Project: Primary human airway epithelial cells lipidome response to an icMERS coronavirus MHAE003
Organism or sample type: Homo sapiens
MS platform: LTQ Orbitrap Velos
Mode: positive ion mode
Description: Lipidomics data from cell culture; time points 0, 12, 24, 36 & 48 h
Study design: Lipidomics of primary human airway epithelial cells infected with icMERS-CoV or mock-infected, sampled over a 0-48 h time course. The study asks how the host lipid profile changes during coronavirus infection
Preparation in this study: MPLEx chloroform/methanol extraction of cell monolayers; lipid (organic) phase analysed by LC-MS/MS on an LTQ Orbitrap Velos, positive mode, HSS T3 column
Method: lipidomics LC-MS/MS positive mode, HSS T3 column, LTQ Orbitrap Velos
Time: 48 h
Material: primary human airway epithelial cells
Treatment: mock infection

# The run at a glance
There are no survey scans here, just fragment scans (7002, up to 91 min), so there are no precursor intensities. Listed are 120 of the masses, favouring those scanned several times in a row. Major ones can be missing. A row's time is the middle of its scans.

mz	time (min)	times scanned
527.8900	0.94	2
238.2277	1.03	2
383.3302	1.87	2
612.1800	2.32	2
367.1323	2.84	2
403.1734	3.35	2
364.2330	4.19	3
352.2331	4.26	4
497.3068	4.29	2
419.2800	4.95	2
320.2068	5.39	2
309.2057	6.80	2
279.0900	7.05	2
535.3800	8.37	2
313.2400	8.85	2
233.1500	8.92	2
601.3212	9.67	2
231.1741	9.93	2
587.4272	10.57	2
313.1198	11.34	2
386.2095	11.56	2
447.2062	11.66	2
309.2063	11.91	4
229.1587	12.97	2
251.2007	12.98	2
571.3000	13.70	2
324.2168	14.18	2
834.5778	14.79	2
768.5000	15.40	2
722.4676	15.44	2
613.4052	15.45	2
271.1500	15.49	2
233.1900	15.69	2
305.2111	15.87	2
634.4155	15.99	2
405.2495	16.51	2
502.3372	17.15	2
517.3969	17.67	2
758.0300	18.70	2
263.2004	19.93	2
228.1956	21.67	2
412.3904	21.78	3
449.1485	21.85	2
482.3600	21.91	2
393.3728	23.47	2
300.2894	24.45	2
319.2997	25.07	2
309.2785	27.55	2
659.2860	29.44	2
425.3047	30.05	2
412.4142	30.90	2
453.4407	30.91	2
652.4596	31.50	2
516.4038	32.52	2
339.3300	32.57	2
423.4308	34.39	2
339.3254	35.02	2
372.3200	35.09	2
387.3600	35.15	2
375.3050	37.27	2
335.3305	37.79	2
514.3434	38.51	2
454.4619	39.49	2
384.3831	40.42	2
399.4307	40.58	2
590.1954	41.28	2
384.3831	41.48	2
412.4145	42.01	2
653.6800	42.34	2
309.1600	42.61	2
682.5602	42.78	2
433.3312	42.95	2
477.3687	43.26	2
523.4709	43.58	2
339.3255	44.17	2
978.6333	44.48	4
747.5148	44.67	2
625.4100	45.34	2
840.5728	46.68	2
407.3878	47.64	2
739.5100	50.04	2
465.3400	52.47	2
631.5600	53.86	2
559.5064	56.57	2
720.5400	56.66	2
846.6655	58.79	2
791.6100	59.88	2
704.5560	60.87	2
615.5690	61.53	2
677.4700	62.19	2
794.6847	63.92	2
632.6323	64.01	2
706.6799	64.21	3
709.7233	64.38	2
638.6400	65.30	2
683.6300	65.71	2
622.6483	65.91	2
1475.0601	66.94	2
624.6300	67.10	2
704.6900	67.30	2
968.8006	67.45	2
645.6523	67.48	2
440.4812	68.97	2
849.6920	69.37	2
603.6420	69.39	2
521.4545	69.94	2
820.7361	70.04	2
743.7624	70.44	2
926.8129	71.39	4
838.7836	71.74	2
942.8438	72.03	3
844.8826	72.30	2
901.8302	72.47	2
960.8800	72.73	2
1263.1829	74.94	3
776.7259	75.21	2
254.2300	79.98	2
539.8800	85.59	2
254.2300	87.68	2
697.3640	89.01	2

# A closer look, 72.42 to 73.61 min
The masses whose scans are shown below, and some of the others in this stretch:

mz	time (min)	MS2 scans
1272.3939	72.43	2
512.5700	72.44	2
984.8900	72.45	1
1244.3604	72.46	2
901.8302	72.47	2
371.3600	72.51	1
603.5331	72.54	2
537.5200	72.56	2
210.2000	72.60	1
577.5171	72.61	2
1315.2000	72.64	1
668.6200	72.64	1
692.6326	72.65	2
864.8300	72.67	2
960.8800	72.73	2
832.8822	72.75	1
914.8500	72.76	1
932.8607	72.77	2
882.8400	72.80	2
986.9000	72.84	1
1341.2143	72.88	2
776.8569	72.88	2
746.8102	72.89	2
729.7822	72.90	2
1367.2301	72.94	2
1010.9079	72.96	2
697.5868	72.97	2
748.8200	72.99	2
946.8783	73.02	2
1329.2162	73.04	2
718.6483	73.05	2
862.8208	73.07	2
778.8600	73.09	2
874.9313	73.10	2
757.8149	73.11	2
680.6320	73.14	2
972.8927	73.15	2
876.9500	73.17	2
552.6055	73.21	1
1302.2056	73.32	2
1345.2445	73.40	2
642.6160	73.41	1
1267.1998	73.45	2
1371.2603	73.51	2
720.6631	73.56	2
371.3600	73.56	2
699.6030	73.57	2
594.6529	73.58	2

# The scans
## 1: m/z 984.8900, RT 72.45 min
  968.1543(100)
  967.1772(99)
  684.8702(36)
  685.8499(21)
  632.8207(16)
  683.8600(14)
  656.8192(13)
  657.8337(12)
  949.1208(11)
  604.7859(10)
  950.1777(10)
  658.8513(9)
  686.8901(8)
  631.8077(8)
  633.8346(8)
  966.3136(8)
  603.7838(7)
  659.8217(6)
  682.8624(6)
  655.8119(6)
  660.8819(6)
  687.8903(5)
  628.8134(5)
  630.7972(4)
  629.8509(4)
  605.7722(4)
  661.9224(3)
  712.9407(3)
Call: Tentative composition C63H118NO6+. Some main peaks are unassigned, so the spectrum may be mixed.

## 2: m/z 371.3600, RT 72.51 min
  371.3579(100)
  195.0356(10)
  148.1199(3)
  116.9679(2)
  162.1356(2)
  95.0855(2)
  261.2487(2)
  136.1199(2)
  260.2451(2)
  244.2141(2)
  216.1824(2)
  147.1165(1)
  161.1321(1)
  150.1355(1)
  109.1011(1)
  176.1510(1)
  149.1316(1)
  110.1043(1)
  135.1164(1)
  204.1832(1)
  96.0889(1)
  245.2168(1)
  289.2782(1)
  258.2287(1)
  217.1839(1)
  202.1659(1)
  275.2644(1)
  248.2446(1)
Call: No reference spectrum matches. No formula scored well. By mass alone: 161.1321 C12H17+, 149.1316 C11H17+, 147.1165 C11H15+, 135.1164 C10H15+, 109.1011 C8H13+, 95.0855 C7H11+.

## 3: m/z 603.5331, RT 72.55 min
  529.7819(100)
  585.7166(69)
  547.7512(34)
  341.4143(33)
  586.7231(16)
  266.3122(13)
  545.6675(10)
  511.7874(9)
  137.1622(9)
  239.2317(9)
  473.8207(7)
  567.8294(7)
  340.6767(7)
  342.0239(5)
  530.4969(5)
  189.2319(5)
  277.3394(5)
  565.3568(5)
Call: The ion is C39H71O4+. This scan alone may not settle the call.

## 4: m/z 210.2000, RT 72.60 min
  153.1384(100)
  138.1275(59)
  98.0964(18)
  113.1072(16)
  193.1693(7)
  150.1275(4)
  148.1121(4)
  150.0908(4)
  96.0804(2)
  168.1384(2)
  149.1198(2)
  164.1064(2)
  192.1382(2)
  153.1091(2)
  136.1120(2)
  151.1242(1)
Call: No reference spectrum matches. No formula scored well.

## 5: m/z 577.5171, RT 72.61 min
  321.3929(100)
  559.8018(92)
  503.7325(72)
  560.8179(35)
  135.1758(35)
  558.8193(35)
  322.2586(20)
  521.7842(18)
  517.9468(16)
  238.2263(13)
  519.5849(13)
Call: The ion is C37H69O4+. This scan alone may not settle the call.

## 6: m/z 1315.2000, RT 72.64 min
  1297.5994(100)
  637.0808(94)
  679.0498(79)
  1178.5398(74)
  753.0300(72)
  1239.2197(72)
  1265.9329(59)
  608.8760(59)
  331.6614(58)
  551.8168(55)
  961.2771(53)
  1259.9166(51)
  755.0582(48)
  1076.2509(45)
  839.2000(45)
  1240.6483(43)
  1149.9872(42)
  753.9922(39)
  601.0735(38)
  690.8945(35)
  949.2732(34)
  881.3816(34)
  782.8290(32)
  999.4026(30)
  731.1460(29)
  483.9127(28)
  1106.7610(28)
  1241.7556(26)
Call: Tentative composition C90H156NO4+. Another ion of the same compound would help confirm this. Some main peaks are unassigned, so the spectrum may be mixed.

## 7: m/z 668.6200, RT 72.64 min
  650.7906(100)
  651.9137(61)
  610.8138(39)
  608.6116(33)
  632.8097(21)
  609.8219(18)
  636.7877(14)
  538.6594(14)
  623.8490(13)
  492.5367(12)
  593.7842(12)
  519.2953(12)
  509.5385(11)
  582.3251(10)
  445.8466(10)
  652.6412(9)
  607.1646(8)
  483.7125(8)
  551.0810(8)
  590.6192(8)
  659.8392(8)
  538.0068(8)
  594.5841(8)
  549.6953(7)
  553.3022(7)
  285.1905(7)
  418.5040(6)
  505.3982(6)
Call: Tentative composition C41H82NO5+. This scan alone may not settle the call.

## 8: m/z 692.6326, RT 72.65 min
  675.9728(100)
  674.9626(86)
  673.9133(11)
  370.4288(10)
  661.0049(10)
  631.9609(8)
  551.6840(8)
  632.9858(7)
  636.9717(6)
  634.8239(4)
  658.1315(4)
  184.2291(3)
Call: The ion is C47H82NO2+. This scan alone may not settle the call.

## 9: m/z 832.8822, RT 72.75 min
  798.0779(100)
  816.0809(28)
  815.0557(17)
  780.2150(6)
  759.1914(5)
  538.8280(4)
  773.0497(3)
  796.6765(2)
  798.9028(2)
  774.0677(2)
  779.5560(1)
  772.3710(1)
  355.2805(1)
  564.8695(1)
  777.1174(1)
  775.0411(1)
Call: Tentative composition C56H114NO2+. This scan alone may not settle the call. Some main peaks are unassigned, so the spectrum may be mixed.

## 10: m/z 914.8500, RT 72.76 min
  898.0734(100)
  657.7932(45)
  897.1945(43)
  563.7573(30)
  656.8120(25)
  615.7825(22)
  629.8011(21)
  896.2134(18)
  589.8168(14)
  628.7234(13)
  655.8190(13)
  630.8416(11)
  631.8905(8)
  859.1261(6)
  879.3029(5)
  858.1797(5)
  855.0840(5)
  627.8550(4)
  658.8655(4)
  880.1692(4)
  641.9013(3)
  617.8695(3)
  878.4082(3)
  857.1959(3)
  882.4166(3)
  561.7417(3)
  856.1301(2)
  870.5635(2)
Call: Tentative composition C59H112NO5+. This scan alone may not settle the call.

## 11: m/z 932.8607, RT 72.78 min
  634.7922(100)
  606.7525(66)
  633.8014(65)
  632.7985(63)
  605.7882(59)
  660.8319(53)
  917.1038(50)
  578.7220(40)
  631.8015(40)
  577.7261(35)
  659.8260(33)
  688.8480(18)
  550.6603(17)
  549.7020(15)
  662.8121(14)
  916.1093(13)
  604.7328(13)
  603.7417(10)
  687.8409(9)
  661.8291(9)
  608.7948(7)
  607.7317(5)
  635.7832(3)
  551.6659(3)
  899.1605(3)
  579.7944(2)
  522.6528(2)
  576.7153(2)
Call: Tentative composition C59H114NO6+.

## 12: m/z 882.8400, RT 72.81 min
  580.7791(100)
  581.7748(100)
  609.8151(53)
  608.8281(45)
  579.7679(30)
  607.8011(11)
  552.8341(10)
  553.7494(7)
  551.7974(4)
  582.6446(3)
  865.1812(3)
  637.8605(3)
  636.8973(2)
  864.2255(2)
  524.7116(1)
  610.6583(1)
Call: Tentative composition C55H110NO6+. What was isolated is the M+2 isotope of that ion.

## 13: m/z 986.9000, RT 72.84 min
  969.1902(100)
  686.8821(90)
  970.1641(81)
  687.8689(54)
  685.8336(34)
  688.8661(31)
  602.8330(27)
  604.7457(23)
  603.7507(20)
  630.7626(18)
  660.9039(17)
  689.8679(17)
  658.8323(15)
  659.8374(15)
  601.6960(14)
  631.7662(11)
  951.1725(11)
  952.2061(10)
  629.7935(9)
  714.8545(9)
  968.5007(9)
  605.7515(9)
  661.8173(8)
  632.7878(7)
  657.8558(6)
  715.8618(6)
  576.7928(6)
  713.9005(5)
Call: Tentative composition C63H118NO6+. What was isolated is the M+2 isotope of that ion.

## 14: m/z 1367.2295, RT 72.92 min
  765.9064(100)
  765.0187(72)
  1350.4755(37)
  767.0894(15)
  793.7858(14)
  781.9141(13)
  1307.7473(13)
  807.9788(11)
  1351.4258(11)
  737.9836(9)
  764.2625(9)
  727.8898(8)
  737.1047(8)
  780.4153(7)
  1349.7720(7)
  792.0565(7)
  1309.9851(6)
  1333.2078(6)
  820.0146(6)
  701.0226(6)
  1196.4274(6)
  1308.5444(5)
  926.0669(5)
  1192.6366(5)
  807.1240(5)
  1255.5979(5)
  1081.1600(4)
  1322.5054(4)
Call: The ion is C94H160NO4+. Another ion of the same compound would help confirm this. Some main peaks are unassigned, so the spectrum may be mixed.

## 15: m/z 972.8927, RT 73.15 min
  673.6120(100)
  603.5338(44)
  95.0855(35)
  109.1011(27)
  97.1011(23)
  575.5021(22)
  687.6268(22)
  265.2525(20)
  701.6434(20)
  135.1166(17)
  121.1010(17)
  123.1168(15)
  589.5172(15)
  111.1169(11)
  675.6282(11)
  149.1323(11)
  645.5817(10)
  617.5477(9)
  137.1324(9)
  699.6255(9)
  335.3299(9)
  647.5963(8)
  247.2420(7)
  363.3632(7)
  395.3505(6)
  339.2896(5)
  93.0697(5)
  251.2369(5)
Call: Level 3: TG 59:3 | C62H114O6 | [M+NH4]+. Sum composition; the individual chains are not resolved.
Fragment ions: m/z 93.0697 C7H9+; m/z 95.0855 C7H11+; m/z 97.1011 C7H13+; m/z 109.1011 C8H13+; m/z 111.1169 C8H15+; m/z 121.1010 C9H13+; m/z 123.1168 C9H15+; m/z 135.1166 C10H15+; m/z 137.1324 C10H17+; m/z 149.1323 C11H17+; m/z 247.2420 C18H31+; m/z 251.2369 C17H31O+; m/z 265.2525 C18H33O+; m/z 335.3299 C23H43O+; m/z 339.2896 C21H39O3+; m/z 363.3632 C25H47O+; m/z 395.3505 C25H47O3+; m/z 575.5021 C37H67O4+; m/z 589.5172 C38H69O4+; m/z 603.5338 C39H71O4+; m/z 617.5477 C40H73O4+; m/z 645.5817 C42H77O4+; m/z 647.5963 C42H79O4+; m/z 673.6120 C44H81O4+; m/z 675.6282 C44H83O4+; m/z 687.6268 C45H83O4+; m/z 699.6255 C46H83O4+; m/z 701.6434 C46H85O4+

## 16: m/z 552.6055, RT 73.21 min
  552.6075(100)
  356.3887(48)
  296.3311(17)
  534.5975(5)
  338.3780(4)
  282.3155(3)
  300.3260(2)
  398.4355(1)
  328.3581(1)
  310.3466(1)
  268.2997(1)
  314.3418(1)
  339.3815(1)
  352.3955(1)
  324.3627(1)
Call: The ion is C37H78NO+. Confidence 1.00. Class: Organonitrogen compounds.
Fragment ions: m/z 282.3155 C19H40N+; m/z 296.3311 C20H42N+; m/z 300.3260 C19H42NO+; m/z 338.3780 C23H48N+; m/z 356.3887 C23H50NO+; m/z 534.5975 C37H76N+ (H2O lost); m/z 552.6075 C37H78NO+ (precursor)

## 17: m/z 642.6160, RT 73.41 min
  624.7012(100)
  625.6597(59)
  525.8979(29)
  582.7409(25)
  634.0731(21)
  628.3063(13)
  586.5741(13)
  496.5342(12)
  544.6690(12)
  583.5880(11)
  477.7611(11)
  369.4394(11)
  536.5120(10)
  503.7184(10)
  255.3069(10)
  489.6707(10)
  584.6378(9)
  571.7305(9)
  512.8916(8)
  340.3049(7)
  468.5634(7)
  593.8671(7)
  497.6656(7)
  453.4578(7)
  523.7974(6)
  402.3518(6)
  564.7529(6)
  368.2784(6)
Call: Tentative composition C43H80NO2+.

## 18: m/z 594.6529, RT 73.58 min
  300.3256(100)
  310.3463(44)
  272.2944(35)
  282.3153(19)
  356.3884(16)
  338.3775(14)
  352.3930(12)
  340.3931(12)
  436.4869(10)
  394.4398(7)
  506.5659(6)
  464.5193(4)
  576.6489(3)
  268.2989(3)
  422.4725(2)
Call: The ion is C40H84NO+. Confidence 0.97. Class: Organonitrogen compounds.
Fragment ions: m/z 272.2944 C17H38NO+; m/z 282.3153 C19H40N+; m/z 300.3256 C19H42NO+; m/z 310.3463 C21H44N+; m/z 338.3775 C23H48N+; m/z 340.3931 C23H50N+; m/z 352.3930 C24H50N+; m/z 356.3884 C23H50NO+; m/z 394.4398 C27H56N+; m/z 436.4869 C30H62N+; m/z 506.5659 C35H72N+ (C5H12O lost)

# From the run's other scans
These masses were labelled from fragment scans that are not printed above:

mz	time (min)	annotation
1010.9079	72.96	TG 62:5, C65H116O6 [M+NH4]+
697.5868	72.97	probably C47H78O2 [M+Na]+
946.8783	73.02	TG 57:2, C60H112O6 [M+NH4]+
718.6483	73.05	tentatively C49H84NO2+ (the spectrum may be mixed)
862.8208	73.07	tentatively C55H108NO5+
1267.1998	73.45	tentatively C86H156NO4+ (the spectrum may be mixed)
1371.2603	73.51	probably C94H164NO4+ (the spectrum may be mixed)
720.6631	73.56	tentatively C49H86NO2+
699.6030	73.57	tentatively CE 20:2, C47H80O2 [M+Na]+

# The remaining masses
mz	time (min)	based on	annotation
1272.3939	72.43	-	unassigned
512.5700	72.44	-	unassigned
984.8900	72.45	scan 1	tentatively C63H118NO6+ (the spectrum may be mixed)
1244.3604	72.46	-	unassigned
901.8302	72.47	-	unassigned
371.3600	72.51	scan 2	unassigned
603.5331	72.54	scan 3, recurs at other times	probably C39H71O4+ (perhaps background, or a peak's tail)
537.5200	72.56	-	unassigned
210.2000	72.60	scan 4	unassigned
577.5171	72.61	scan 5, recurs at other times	probably C37H69O4+ (perhaps background, or a peak's tail)
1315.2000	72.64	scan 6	tentatively C90H156NO4+ (the spectrum may be mixed)
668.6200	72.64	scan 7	tentatively C41H82NO5+
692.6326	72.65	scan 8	probably C47H82NO2+
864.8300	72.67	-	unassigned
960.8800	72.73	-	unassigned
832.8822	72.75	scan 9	tentatively C56H114NO2+ (the spectrum may be mixed)
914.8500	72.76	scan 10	tentatively C59H112NO5+
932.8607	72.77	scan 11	tentatively C59H114NO6+
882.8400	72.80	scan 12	perhaps an isotope peak of C55H110NO6+
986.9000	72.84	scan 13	perhaps an isotope peak of C63H118NO6+
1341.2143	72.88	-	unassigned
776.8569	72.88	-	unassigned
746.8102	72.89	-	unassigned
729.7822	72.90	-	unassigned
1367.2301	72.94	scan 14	probably C94H160NO4+ (the spectrum may be mixed)
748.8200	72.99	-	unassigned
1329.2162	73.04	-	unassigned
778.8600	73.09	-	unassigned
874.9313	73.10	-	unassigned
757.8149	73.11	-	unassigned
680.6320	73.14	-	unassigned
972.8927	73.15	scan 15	TG 59:3, C62H114O6 [M+NH4]+
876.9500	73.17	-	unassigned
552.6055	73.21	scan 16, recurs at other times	C37H78NO+ (perhaps background, or a peak's tail)
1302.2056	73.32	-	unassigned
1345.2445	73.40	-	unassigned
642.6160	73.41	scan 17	tentatively C43H80NO2+
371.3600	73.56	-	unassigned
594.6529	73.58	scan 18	C40H84NO+